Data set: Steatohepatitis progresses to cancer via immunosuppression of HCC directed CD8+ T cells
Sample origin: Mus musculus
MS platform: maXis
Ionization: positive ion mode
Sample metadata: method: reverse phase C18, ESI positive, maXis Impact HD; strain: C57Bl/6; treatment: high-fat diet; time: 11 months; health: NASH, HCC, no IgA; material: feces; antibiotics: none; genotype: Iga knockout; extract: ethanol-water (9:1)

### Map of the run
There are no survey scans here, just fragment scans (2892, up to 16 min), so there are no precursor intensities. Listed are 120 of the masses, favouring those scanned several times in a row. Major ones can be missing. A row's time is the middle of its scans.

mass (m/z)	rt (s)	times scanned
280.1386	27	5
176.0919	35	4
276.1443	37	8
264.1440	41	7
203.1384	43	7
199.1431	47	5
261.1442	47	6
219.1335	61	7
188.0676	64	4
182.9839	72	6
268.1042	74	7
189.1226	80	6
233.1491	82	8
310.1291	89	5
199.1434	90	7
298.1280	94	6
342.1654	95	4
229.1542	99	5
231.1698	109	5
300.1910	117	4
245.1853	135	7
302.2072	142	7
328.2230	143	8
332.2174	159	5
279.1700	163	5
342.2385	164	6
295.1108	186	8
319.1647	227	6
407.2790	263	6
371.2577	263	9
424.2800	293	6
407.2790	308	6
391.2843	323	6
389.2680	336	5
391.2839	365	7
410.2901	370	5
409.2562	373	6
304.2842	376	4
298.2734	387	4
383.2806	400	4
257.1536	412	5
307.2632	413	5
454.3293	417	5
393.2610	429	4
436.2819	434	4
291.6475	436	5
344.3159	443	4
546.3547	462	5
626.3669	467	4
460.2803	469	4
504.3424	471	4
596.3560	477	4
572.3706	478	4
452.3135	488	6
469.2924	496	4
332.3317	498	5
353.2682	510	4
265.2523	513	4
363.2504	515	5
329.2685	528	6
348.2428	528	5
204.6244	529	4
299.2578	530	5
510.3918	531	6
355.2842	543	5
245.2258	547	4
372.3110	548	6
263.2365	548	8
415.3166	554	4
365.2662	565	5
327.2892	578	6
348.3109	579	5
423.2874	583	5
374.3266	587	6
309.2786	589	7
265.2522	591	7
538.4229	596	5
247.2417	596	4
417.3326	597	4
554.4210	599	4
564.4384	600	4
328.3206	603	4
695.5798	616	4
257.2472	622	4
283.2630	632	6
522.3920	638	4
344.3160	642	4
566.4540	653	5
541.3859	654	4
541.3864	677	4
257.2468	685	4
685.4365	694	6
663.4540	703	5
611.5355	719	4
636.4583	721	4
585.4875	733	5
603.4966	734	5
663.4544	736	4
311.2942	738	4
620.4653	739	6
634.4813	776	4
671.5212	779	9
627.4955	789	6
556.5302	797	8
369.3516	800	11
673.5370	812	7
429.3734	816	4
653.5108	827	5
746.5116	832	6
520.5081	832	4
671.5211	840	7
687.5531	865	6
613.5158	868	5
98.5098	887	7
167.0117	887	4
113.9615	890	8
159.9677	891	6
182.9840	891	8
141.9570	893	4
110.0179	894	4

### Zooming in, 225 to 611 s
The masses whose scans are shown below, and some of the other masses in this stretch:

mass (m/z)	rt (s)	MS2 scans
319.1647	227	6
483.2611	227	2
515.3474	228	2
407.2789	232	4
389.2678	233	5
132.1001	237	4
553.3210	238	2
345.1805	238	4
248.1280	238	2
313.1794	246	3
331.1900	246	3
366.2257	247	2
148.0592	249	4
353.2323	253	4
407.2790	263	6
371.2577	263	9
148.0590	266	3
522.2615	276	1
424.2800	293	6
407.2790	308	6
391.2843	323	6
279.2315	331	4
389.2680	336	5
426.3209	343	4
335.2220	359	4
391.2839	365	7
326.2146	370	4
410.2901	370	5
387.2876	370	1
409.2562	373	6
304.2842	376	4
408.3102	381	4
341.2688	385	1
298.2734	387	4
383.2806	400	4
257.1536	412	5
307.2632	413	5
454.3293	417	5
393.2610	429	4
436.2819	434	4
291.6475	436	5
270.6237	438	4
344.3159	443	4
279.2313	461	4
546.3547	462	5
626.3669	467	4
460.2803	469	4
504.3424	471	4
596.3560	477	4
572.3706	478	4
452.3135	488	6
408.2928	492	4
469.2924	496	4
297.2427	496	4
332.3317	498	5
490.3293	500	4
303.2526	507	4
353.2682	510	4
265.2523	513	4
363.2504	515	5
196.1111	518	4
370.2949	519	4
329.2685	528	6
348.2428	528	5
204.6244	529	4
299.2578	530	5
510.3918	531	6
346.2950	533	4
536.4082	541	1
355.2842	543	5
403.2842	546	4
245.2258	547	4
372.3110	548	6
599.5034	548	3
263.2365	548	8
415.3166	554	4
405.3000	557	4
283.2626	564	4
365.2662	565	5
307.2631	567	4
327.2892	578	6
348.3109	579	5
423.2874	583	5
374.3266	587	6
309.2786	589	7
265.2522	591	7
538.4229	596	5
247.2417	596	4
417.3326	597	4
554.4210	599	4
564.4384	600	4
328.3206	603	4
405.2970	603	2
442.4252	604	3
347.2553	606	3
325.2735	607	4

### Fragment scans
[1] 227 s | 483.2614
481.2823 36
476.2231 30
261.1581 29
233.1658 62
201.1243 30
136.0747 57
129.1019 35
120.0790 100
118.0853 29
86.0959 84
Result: Fragments with one fitting formula: 129.1019 C6H13N2O+, 118.0853 C5H12NO2+, 86.0959 C5H12N+.

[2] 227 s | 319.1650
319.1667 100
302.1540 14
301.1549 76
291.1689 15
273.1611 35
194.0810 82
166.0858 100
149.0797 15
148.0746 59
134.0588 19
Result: Precursor loses CO to 291.1689. Fragments with one fitting formula: 166.0858 C9H12NO2+.

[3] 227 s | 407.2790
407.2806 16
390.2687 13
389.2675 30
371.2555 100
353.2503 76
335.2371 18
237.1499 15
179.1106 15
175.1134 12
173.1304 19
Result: C24H39O5+; most likely C24H38O5 as [M+H]+. No structure assigned.

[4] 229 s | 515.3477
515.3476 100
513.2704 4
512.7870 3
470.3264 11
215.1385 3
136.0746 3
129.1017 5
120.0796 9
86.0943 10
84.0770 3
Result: Ion formula probably C30H47N2O5+.

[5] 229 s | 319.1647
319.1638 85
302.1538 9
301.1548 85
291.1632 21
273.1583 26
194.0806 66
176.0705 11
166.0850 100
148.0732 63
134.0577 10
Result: C17H23N2O4+; most likely C17H22N2O4 as [M+H]+. No structure assigned. A better scan would help confirm this.
Peaks: 166.0850: C9H12NO2+ (C8H11NO2 lost) | 176.0705: C10H10NO2+ (C7H13NO2 lost) | 194.0806: C10H12NO3+ (C7H11NO lost) | 273.1583: C16H21N2O2+ (CH2O2 lost) | 319.1638: C17H23N2O4+ precursor
Candidates for C17H22N2O4 [M+H]+, with the chance of each: CCc1c(Cc2[nH]c(C(=O)O)c(C)c2CC)[nH]c(C(=O)O)c1C, p=0.17 | none of these, p=0.83

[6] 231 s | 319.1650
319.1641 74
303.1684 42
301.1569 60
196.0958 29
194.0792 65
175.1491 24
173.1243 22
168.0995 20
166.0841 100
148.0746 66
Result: Ion formula probably C17H23N2O4+.

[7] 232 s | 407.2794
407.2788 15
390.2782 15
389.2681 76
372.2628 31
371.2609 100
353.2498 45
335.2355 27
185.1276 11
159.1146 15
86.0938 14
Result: C24H39O5+; most likely C24H38O5 as [M+H]+. No structure assigned.

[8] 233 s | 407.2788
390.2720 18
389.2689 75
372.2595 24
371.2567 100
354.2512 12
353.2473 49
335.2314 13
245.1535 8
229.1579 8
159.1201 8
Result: Composition C24H39O5+; not identified further. A better scan would help confirm this.

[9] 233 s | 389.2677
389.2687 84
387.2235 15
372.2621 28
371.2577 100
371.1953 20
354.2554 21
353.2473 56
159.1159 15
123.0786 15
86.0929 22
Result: Elutes with scan 3, and together they fit one molecule, C24H38O5, as [M+H]+ there and [M+H-H2O]+ here. So this ion is probably C24H37O4+.

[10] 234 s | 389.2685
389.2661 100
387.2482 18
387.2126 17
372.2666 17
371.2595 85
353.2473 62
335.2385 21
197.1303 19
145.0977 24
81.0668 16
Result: Comes out with scan 3, and together they fit one molecule, C24H38O5, as [M+H]+ there and [M+H-H2O]+ here. Going by this scan only: Unknown.

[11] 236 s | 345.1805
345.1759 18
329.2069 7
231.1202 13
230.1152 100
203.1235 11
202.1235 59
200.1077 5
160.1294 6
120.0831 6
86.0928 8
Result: Ion formula probably C19H25N2O4+. A better scan would help confirm this. Much of the strong signal is not assigned to this ion.

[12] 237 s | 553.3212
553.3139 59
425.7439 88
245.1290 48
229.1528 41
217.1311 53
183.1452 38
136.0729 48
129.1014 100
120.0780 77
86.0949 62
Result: Fragments with one fitting formula: 129.1014 C6H13N2O+.

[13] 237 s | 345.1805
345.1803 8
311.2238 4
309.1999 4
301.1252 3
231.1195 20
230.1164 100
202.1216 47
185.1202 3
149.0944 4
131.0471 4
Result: C19H25N2O4+; most likely C19H24N2O4 as [M+H]+. No structure assigned. A better scan would help confirm this.
Peaks: 149.0944: C10H13O+ (C9H12N2O3 lost) | 202.1216: C13H16NO+ (C6H9NO3 lost) | 230.1164: C14H16NO2+ (C5H9NO2 lost) | 345.1803: C19H25N2O4+ precursor

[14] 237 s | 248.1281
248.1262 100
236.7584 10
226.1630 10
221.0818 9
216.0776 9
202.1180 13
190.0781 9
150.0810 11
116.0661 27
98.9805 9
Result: Ion formula probably C14H18NO3+.

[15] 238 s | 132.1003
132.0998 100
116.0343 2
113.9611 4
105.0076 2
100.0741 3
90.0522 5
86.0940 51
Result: Precursor loses C3H6 to 90.0522, CH2O2 to 86.0940.

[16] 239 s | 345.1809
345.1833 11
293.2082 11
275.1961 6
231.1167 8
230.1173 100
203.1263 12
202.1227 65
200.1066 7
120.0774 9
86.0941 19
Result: Ion formula probably C19H25N2O4+. A better scan would help confirm this.

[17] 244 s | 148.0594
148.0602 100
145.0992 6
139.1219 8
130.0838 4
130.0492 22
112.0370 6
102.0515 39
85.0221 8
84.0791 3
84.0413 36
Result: Precursor loses H2O to 130.0492, 2 H2O to 112.0370. Fragments with one fitting formula: 130.0492 C5H8NO3+.

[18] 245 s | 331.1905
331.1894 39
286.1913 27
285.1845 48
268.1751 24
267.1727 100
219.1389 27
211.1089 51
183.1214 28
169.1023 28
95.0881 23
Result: Precursor loses CH2O2 to 285.1845, CH2O2 + H2O to 267.1727.

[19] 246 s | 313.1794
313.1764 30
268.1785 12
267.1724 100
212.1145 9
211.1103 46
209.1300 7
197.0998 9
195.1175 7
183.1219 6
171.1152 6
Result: C20H25O3+; most likely C20H24O3 as [M+H]+. No structure assigned.
Peaks: 171.1152: C13H15+ (C7H10O3 lost) | 211.1103: C15H15O+ (C5H10O2 lost) | 267.1724: C19H23O+ (CH2O2 lost) | 313.1764: C20H25O3+ precursor

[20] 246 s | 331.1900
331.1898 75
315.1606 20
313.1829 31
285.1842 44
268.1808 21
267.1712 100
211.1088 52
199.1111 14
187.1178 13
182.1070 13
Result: C20H27O4+; most likely C20H26O4 as [M+H]+. No structure assigned.

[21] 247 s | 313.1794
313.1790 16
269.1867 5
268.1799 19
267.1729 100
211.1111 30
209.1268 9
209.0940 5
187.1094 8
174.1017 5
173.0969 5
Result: Appears at about the same time as scan 20, and together they fit one molecule, C20H26O4, as [M+H]+ there and [M+H-H2O]+ here. That would make the ion C20H25O3+.
Peaks: 211.1111: C15H15O+ (C5H10O2 lost) | 267.1729: C19H23O+ (CH2O2 lost) | 268.1799: C19H24O+• | 313.1790: C20H25O3+ precursor

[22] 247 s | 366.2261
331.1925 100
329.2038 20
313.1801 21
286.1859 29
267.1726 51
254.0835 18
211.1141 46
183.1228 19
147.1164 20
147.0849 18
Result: Composition C20H32NO5+; not identified further. A better scan would help confirm this. Much of the strong signal is not assigned to this ion.

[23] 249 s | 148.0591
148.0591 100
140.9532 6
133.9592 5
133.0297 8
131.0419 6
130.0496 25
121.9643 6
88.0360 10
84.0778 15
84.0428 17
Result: Precursor loses CH2O2 + H2O to 84.0428. Fragments with one fitting formula: 130.0496 C5H8NO3+.

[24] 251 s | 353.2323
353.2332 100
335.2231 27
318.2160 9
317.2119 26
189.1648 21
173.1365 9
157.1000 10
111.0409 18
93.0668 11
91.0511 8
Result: No annotation.

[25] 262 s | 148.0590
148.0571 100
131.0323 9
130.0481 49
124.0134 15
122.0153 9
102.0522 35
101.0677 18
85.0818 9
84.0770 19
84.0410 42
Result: Precursor loses NH3 to 131.0323, H2O to 130.0481, CH2O2 to 102.0522.

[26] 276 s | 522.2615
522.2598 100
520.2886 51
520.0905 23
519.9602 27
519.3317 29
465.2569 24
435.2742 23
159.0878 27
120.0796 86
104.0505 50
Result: Fragments with one fitting formula: 120.0796 C8H10N+.

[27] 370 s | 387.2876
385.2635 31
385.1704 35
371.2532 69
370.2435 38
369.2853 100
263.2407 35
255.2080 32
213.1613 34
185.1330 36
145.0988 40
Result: Ion formula probably C25H39O3+. A better scan would help confirm this. Much of the strong signal is not assigned to this ion.

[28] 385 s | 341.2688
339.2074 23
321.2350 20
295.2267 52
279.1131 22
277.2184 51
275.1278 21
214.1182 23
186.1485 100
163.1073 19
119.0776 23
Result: Composition C20H37O4+; not identified further. A better scan would help confirm this. Much of the strong signal is not assigned to this ion.

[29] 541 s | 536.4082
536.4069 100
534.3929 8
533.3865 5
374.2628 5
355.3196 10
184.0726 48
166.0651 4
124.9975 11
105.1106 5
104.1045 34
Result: C28H59NO6P+; most likely C28H58NO6P as [M+H]+. No structure assigned.

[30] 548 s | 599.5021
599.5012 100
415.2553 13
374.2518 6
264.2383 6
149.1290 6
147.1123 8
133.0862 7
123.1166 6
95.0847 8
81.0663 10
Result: Fragments with one fitting formula: 147.1123 C6H15N2O2+, 123.1166 C9H15+, 95.0847 C7H11+.

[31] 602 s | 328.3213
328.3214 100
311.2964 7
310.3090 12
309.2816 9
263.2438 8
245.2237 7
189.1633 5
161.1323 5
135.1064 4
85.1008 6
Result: Precursor loses H2O to 310.3090. Fragments with one fitting formula: 85.1008 C6H13+.

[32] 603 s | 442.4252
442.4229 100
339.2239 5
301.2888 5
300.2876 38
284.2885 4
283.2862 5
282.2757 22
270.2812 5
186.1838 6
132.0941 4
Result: Ion formula probably C27H56NO3+.
Peaks: 186.1838: C11H24NO+ | 300.2876: C18H38NO2+ (C9H18O lost) | 442.4229: C27H56NO3+ precursor

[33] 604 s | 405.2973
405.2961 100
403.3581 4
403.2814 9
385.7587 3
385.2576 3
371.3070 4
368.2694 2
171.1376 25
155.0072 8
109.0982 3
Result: Precursor loses H2S to 371.3070. Fragments with one fitting formula: 171.1376 C10H19O2+.

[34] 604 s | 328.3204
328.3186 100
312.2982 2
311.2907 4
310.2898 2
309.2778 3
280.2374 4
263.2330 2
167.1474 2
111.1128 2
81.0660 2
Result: Ion formula probably C20H42NO2+.

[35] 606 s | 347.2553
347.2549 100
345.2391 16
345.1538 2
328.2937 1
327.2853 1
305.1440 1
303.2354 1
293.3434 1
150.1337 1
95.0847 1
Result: Ion formula probably C20H36NaO3+. A better scan would help confirm this.

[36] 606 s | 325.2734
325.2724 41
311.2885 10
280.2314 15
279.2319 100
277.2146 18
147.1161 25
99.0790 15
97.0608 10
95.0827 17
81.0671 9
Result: C20H37O3+; most likely C20H36O3 as [M+H]+. No structure assigned.

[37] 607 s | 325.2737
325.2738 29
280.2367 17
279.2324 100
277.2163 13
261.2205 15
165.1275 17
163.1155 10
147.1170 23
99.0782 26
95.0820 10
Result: Composition C20H37O3+; not identified further. A better scan would help confirm this.

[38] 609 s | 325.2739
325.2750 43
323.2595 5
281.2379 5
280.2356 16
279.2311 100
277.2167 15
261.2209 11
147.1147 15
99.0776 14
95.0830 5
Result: C20H37O3+; most likely C20H36O3 as [M+H]+. No structure assigned. A better scan would help confirm this.
Peaks: 261.2209: C18H29O+ | 279.2311: C18H31O2+ (C2H6O lost) | 325.2750: C20H37O3+ precursor

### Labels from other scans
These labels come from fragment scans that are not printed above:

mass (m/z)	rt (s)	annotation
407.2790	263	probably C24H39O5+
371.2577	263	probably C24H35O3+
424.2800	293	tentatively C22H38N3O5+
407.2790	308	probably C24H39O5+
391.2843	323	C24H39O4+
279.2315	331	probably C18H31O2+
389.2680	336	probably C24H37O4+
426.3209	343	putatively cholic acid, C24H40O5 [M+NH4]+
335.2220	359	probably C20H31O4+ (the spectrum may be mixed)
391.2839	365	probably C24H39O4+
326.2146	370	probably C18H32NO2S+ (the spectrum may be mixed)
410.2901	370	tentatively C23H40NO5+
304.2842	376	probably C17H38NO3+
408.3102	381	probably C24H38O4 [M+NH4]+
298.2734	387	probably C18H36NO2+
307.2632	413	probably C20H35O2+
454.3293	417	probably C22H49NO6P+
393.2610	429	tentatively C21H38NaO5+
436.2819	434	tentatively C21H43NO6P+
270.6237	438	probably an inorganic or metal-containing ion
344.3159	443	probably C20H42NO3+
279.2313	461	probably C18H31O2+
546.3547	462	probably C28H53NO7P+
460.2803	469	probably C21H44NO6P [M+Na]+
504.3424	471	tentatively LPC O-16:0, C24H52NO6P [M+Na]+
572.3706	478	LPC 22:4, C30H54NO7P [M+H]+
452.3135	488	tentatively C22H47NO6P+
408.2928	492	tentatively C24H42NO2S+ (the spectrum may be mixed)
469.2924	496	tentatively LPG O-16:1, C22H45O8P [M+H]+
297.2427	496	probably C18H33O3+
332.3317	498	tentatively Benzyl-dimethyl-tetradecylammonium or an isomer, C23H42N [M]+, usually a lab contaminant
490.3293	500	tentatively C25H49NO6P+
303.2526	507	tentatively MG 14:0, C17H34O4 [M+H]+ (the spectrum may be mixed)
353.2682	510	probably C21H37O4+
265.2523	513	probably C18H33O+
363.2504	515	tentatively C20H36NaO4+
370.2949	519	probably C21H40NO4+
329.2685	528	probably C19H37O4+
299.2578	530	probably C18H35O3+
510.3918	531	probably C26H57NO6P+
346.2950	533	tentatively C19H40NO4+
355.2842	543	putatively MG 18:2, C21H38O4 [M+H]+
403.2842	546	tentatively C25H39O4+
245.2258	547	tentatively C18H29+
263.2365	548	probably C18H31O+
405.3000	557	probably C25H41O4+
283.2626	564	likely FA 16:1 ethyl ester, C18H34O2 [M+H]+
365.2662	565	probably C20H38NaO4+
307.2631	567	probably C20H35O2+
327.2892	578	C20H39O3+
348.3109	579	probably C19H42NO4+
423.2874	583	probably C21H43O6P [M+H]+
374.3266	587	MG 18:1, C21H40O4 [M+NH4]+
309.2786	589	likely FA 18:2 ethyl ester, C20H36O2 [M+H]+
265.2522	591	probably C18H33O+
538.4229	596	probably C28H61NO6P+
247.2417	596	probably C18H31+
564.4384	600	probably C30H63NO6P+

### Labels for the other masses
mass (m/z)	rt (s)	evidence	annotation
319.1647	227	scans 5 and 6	probably C17H22N2O4 [M+H]+
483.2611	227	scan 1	unlabelled
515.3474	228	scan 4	tentatively C30H47N2O5+
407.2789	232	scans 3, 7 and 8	probably C24H38O5 [M+H]+
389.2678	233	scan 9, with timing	probably [M+H-H2O]+ of the molecule that gives 407.2789 (C24H38O5)
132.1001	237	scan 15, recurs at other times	unlabelled (perhaps background, or a peak's tail)
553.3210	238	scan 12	unlabelled
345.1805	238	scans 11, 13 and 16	probably C19H24N2O4 [M+H]+
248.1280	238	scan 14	tentatively C14H18NO3+
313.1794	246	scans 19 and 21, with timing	probably [M+H-H2O]+ of the molecule that gives 331.1900 (C20H26O4)
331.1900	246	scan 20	probably C20H26O4 [M+H]+
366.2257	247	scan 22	probably C20H32NO5+ (the spectrum may be mixed)
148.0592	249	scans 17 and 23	unlabelled
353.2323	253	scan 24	unlabelled
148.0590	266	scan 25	unlabelled
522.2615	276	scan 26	unlabelled
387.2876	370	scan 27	tentatively C25H39O3+ (the spectrum may be mixed)
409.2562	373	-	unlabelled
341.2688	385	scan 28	probably C20H37O4+ (the spectrum may be mixed)
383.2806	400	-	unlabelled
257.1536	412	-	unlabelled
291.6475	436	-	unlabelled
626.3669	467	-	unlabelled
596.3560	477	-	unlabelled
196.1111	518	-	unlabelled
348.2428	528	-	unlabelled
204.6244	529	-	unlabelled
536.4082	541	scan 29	probably C28H58NO6P [M+H]+
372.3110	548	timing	probably [M+NH4]+ of the molecule that gives 355.2842 (putatively MG 18:2)
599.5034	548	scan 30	unlabelled
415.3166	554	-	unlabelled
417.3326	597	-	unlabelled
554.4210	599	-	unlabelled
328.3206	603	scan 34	tentatively C20H42NO2+
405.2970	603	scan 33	unlabelled
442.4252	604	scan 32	tentatively C27H56NO3+
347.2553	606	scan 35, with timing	probably [M+Na]+ of the molecule that gives 325.2735 (C20H36O3)
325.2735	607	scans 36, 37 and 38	probably C20H36O3 [M+H]+

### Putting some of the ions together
- At 232 s, 2 masses probably come from one molecule, C24H38O5: 407.2789 [M+H]+ and 389.2678 [M+H-H2O]+.
- At 246 s, 2 masses probably come from one molecule, C20H26O4: 331.1900 [M+H]+ and 313.1794 [M+H-H2O]+.
- At 543 s, 2 masses probably come from one molecule, putatively MG 18:2 (C21H38O4): 355.2842 [M+H]+ and 372.3110 [M+NH4]+.
- At 607 s, 2 masses probably come from one molecule, C20H36O3: 325.2735 [M+H]+ and 347.2553 [M+Na]+.